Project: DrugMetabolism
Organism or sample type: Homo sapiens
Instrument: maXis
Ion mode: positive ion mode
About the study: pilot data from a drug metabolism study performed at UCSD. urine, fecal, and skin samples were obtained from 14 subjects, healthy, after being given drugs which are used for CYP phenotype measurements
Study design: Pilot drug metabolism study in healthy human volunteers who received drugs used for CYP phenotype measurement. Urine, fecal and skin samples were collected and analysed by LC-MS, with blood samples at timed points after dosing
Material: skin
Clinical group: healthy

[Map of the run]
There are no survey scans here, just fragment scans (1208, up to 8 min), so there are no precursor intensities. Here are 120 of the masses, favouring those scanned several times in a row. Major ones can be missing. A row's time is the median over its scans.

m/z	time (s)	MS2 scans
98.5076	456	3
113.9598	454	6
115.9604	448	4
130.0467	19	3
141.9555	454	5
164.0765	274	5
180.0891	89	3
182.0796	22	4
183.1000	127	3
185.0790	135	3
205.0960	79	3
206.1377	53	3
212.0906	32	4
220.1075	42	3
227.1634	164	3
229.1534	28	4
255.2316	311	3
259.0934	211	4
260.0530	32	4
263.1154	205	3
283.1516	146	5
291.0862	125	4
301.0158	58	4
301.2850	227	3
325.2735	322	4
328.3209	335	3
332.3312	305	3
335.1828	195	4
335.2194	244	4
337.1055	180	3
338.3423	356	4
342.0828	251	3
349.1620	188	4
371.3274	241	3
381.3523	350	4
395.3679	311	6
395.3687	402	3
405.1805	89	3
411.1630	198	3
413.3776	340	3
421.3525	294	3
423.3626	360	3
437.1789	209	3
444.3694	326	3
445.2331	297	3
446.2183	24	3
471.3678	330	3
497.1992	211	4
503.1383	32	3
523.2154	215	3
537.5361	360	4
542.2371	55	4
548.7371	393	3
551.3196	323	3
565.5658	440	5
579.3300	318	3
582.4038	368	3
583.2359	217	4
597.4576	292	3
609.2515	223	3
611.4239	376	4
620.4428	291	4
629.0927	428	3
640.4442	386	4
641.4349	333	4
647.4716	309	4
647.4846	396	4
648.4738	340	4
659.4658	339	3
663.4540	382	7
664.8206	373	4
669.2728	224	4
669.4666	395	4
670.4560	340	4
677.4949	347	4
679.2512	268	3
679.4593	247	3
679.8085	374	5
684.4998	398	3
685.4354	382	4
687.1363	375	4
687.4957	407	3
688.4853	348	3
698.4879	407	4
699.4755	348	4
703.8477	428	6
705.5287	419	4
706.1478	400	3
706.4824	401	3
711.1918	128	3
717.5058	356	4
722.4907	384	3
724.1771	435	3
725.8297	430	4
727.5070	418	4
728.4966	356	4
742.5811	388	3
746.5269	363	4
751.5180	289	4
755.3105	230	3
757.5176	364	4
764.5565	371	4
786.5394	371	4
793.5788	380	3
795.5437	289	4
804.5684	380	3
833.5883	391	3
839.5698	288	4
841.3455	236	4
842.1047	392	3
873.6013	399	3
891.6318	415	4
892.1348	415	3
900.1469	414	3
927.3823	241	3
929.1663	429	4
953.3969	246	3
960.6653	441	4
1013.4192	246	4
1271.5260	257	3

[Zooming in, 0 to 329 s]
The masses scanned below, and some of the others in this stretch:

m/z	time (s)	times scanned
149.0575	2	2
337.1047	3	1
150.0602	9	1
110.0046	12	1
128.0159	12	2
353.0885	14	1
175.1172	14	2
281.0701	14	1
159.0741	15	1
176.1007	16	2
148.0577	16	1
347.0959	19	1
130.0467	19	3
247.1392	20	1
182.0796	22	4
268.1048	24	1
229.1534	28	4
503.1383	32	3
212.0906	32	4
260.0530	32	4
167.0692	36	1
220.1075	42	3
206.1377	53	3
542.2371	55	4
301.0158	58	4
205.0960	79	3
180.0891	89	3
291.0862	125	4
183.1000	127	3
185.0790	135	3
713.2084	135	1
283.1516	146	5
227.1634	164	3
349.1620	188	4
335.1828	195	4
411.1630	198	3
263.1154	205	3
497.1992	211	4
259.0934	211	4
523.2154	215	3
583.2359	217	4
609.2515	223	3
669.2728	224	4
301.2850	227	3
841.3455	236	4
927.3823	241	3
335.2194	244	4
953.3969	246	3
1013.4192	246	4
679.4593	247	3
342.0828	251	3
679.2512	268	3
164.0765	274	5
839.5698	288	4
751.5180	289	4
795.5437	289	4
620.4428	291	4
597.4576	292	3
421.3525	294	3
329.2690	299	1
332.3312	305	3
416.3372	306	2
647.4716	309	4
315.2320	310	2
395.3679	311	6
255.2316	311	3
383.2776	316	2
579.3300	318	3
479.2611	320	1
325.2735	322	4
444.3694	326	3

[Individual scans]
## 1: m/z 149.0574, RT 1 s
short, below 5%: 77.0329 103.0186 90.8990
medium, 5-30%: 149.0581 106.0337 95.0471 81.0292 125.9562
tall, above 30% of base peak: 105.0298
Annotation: Tentative composition C7H10NaO2+. A better scan would help confirm this. Estimated probability 0.87.
Annotated peaks: m/z 149.0581 C7H10NaO2+ precursor; m/z 105.0298 C5H6NaO+ loss of C2H4O; m/z 81.0292 C3H6NaO+ loss of C4H4O

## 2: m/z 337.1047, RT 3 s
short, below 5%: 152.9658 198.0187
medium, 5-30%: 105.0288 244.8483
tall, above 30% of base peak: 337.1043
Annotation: Tentative composition C18H18NaO5+. A better scan would help confirm this.

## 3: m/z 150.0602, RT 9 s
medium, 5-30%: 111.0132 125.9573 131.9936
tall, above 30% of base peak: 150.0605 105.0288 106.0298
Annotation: Tentative composition C7H10NaO2+. The selected precursor is its M+1 isotope peak.

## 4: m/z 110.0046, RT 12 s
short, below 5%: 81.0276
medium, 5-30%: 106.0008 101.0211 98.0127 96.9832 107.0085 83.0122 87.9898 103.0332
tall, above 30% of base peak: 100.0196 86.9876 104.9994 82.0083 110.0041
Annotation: Tentative composition C5H4NS+. Another ion of the same compound would help confirm this. Some main peaks are unassigned, so the spectrum may be mixed.

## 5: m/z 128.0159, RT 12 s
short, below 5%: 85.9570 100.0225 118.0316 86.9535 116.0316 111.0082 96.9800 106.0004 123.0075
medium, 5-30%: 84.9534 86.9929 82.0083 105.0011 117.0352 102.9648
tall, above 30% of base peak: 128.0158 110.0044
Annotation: Ion C5H6NOS+, likely [M+H]+ of C5H5NOS; structure open.

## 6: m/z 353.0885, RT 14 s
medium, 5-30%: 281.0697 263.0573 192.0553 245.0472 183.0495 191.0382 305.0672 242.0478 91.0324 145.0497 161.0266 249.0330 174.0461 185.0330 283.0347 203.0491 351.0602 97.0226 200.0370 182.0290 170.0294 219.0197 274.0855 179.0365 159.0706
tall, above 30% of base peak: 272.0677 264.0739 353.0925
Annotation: Ranked ion formulas (unconfirmed): C17H13N4O5+ 0.10. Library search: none.

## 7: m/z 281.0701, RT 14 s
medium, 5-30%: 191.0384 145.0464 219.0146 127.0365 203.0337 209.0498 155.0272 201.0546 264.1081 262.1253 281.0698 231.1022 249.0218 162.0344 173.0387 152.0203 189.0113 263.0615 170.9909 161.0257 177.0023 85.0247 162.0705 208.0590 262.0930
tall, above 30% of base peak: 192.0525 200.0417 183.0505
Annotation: Probably not a sample metabolite as such: calcium adduct ion, CaC12H17O5+. Estimated probability 0.55.

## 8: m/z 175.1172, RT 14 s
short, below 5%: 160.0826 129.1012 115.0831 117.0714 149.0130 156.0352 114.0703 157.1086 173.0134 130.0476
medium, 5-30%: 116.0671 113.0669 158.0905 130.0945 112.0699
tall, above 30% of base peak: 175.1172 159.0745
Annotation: Ion formula C6H15N4O2+; adduct and structure open.

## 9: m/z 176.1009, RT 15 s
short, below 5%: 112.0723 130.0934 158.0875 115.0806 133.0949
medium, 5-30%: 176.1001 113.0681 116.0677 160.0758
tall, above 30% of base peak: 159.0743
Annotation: Tentatively Citrulline, NC(=O)NCCCC(N)C(=O)O (C6H13N3O3, [M+H]+). Estimated probability 0.63. Class: Carboxylic acids and derivatives. A better scan would help confirm this.
Annotated peaks: m/z 159.0743 C6H11N2O3+ loss of NH3
Candidates for C6H13N3O3 [M+H]+, with the chance of each: Citrulline, NC(=O)NCCCC(N)C(=O)O 0.63; something else 0.37

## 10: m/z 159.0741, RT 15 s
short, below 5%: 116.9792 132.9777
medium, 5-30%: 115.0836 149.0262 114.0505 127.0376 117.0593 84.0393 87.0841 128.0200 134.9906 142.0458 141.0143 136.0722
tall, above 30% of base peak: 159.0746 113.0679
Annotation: Elutes with scan 9, and the two masses fit one molecule, C6H13N3O3, as [M+H]+ there and [M+H-NH3]+ here. Going by this scan only: Losses from the precursor: CO2 to 115.0836, CH2O2 to 113.0679. No confident formula. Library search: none.

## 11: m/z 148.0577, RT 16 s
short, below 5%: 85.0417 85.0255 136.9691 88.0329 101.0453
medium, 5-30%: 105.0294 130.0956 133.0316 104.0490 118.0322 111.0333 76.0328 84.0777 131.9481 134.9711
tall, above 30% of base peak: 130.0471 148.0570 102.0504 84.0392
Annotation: Ion formula C3H11NNaO4+; adduct and structure open. Another ion of the same compound would help confirm this. Estimated probability 0.91.
Annotated peaks: m/z 148.0570 C3H11NNaO4+ precursor; m/z 130.0471 C3H9NNaO3+ loss of H2O

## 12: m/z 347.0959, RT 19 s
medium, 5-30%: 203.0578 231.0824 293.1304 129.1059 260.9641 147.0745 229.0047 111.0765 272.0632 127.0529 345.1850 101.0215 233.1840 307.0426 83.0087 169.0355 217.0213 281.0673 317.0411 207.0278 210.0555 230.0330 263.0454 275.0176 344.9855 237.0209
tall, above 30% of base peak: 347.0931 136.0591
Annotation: Losses from the precursor: C2H5NO2 to 272.0632. Fragments with one fitting formula: 147.0745 C5H11N2O3+. No confident formula. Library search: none.

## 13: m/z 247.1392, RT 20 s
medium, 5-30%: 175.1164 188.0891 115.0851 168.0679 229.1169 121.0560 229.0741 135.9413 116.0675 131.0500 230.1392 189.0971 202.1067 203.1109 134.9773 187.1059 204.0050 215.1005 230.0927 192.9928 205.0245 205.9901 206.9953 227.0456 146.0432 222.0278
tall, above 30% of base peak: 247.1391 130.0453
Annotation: Ion formula C9H19N4O4+; adduct and structure open. A better scan would help confirm this.

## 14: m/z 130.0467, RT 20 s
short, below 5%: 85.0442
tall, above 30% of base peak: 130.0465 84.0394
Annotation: Ion formula C3H9NNaO3+; adduct and structure open. A better scan would help confirm this.

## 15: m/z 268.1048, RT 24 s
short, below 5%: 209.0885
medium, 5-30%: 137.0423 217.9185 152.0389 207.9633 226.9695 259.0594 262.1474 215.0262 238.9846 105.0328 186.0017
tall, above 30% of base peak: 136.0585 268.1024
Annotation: [M+H]+ of C10H13N5O4; a weak lead is Adenosine, Nc1ncnc2c1ncn2C1OC(CO)C(O)C1O or something close to it. A better scan would help confirm this. Estimated probability 0.52.
Annotated peaks: m/z 268.1024 C10H14N5O4+ precursor; m/z 105.0328 C7H5O+
Candidates for C10H13N5O4 [M+H]+, with the chance of each: Adenosine, Nc1ncnc2c1ncn2C1OC(CO)C(O)C1O 0.22; 2-(6-aminopurin-9-yl)-5-methoxyoxolane-3,4-diol, COC1OC(n2cnc3c(N)ncnc32)C(O)C1O 0.06; Nc1nncc2c1ncn2C1OC(CO)C(O)C1O 0.03; something else 0.69

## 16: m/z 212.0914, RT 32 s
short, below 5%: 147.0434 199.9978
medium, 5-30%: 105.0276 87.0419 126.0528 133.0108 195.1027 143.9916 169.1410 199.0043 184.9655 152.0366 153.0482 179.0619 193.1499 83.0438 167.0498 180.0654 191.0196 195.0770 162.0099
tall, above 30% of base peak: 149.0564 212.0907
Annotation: Tentative composition C10H14NO4+. A better scan would help confirm this.

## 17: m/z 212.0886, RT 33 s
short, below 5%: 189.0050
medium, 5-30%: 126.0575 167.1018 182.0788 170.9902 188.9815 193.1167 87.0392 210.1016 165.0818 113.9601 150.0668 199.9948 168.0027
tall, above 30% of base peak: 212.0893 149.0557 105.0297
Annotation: Ion C8H15NNaO4+, likely [M+Na]+ of C8H15NO4; structure open. Another ion of the same compound would help confirm this. Estimated probability 0.89.
Annotated peaks: m/z 212.0893 C8H15NNaO4+ precursor; m/z 182.0788 C7H13NNaO3+ loss of CH2O; m/z 149.0557 C7H10NaO2+ loss of CH5NO2; m/z 105.0297 C5H6NaO+

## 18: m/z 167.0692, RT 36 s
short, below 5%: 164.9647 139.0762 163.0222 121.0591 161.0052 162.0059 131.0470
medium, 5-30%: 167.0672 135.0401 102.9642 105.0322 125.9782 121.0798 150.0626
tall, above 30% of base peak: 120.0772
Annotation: Tentative composition C9H11O3+. A better scan would help confirm this. Some main peaks are unassigned, so the spectrum may be mixed.

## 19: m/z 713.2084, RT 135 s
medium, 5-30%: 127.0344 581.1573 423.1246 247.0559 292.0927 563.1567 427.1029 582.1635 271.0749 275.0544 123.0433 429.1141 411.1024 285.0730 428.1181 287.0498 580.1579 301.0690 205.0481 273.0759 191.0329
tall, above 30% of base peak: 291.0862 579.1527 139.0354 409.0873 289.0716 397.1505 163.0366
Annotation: Ion C35H37O16+, likely [M+H]+ of C35H36O16; structure open. Estimated probability 0.91.
Annotated peaks: m/z 579.1527 C30H27O12+; m/z 429.1141 C22H21O9+; m/z 411.1024 C22H19O8+; m/z 409.0873 C22H17O8+; m/z 397.1505 C19H25O9+; m/z 301.0690 C16H13O6+; m/z 291.0862 C15H15O6+; m/z 289.0716 C15H13O6+; m/z 285.0730 C16H13O5+; m/z 275.0544 C14H11O6+; m/z 273.0759 C15H13O5+; m/z 271.0749 C19H11O2+; m/z 205.0481 C11H9O4+; m/z 191.0329 C10H7O4+; m/z 163.0366 C9H7O3+; m/z 123.0433 C7H7O2+

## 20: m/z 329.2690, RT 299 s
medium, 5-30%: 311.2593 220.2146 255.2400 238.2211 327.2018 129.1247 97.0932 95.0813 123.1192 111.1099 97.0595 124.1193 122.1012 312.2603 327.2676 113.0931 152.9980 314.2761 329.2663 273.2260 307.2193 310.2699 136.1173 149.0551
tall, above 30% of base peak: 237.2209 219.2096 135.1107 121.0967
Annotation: Ion formula C19H37O4+; adduct and structure open. Estimated probability 0.93.
Annotated peaks: m/z 329.2663 C19H37O4+ precursor; m/z 311.2593 C19H35O3+ loss of H2O; m/z 237.2209 C16H29O+ loss of C3H8O3; m/z 219.2096 C16H27+

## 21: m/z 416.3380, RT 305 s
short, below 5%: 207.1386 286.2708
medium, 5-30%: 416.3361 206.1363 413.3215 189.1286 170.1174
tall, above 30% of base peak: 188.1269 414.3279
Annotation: Ion C23H46NO5+, likely [M+H]+ of C23H45NO5; structure open. Estimated probability 0.91.
Annotated peaks: m/z 416.3361 C23H46NO5+ precursor; m/z 206.1363 C9H20NO4+; m/z 188.1269 C9H18NO3+; m/z 170.1174 C9H16NO2+
Candidates for C23H45NO5 [M+H]+, with the chance of each: CCCCCCCCCCCCCC(=O)OCCCNC(=O)C(O)C(C)(C)CO (in silico) 0.20; something else 0.80

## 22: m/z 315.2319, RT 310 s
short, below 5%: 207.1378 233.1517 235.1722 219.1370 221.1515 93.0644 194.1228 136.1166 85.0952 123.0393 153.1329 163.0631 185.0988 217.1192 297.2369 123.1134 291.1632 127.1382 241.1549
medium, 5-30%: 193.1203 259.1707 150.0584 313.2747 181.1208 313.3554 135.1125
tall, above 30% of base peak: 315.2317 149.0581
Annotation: Ion formula C21H31O2+; adduct and structure open. Estimated probability 0.98.
Annotated peaks: m/z 315.2317 C21H31O2+ precursor; m/z 259.1707 C17H23O2+ loss of C4H8; m/z 233.1517 C15H21O2+ loss of C6H10; m/z 221.1515 C14H21O2+ loss of C7H10; m/z 219.1370 C14H19O2+ loss of C7H12; m/z 217.1192 C14H17O2+ loss of C7H14; m/z 207.1378 C13H19O2+; m/z 193.1203 C12H17O2+; m/z 181.1208 C11H17O2+; m/z 149.0581 C9H9O2+
Candidates, with the chance of each: Cannabichromene, CCCCCc1cc(O)c2c(c1)OC(C)(CCC=C(C)C)C=C2 as [M+H]+ 0.10; 2-methyl-2-(4-methylpent-3-enyl)-5-pentylchromen-7-ol, CCCCCc1cc(O)cc2c1C=CC(C)(CCC=C(C)C)O2 as [M+H]+ 0.08; Isotetrahydrocannabinol, C=C(C)C1CCC2(C)CC1c1c(O)cc(CCCCC)cc1O2 as [M+H]+ 0.08; CCCCCc1cc(O)c(C2C=C(C)CCC2C(C)(C)O)c(O)c1 as [M+H-H2O]+ 0.08; delta9-Tetrahydrocannabinol, CCCCCc1cc(O)c2c(c1)OC(C)(C)C1CCC(C)=CC21 as [M+H]+ 0.06; something else 0.60

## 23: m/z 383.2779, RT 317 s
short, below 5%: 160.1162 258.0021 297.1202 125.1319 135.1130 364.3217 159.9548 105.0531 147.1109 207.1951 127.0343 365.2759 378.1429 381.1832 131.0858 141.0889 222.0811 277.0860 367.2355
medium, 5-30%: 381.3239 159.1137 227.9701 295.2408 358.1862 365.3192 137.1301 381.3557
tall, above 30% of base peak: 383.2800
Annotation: Fragments with one fitting formula: 147.1109 C6H15N2O2+, 125.1319 C9H17+, 105.0531 C4H9O3+. No confident formula. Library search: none.

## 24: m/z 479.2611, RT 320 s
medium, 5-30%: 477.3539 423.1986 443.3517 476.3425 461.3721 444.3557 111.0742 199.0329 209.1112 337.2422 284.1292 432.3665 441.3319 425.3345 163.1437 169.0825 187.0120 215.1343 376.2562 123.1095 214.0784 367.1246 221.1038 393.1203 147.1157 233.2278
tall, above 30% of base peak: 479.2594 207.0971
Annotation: Losses from the precursor: C4H8 to 423.1986. No confident formula. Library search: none.

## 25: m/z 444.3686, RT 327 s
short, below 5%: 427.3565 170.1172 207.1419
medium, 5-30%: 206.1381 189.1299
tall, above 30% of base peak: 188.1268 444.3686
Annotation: Ion C25H50NO5+, likely [M+H]+ of C25H49NO5; structure open. Estimated probability 0.99.
Annotated peaks: m/z 444.3686 C25H50NO5+ precursor; m/z 206.1381 C9H20NO4+; m/z 188.1268 C9H18NO3+
Candidates for C25H49NO5 [M+H]+, with the chance of each: CCCCCCCCCCCCCCCC(=O)OCCCNC(=O)C(O)C(C)(C)CO (in silico) 0.21; CCCCCCCCCCCCCCCC(=O)OCC(C)(C)C(O)C(=O)NCCCO 0.06; something else 0.73

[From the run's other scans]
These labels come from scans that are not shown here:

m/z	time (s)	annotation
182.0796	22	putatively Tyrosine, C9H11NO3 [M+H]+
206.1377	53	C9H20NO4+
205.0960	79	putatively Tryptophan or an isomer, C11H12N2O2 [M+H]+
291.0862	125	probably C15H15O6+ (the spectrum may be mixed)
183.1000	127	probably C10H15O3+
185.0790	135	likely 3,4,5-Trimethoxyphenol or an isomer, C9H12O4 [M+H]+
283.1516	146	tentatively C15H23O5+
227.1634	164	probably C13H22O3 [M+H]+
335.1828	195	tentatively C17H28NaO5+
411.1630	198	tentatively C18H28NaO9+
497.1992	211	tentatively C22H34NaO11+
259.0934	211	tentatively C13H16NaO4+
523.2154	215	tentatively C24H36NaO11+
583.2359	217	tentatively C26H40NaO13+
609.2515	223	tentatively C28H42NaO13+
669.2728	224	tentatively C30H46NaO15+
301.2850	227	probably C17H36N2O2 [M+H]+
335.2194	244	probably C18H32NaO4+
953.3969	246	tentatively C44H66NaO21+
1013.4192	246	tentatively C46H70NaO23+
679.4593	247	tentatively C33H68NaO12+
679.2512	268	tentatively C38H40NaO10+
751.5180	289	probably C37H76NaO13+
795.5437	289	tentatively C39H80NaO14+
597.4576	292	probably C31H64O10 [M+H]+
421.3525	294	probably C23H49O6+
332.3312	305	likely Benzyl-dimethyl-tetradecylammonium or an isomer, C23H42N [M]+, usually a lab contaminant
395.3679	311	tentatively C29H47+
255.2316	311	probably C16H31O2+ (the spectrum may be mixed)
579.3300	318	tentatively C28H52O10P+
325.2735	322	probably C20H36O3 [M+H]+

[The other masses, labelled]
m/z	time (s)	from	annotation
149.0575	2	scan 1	tentatively C7H10NaO2+
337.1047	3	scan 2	tentatively C18H18NaO5+
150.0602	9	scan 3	perhaps an isotope peak of C7H10NaO2+
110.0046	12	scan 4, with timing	probably [M+H-H2O]+ of the molecule that gives 128.0159 (C5H5NOS)
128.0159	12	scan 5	probably C5H5NOS [M+H]+
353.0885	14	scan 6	unassigned
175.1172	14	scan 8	probably C6H15N4O2+
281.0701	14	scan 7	probably a calcium adduct ion
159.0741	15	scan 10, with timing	probably [M+H-NH3]+ of the molecule that gives 176.1007 (tentatively Citrulline)
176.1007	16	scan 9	tentatively Citrulline, C6H13N3O3 [M+H]+
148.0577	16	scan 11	probably C3H11NNaO4+
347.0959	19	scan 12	unassigned
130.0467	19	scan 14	probably C3H9NNaO3+
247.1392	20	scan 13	probably C9H19N4O4+
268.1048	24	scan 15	tentatively Adenosine or an isomer, C10H13N5O4 [M+H]+
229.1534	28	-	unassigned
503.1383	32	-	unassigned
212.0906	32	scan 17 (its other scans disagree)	probably C8H15NO4 [M+Na]+
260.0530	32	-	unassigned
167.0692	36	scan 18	tentatively C9H11O3+ (the spectrum may be mixed)
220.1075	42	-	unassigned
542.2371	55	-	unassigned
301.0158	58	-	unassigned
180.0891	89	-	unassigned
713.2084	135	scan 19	probably C35H36O16 [M+H]+
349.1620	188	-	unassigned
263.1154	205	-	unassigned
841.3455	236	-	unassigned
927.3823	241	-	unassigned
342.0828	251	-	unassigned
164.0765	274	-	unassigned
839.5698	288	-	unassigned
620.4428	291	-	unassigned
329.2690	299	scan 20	C19H37O4+
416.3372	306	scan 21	probably C23H45NO5 [M+H]+
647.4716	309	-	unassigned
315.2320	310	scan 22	C21H31O2+
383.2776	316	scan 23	unassigned
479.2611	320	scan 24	unassigned
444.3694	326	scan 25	probably C25H49NO5 [M+H]+

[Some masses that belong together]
- At 12 s, 2 masses probably come from one molecule, C5H5NOS: 128.0159 [M+H]+ and 110.0046 [M+H-H2O]+.
- At 16 s, 2 masses probably come from one molecule, tentatively Citrulline (C6H13N3O3): 176.1007 [M+H]+ and 159.0741 [M+H-NH3]+.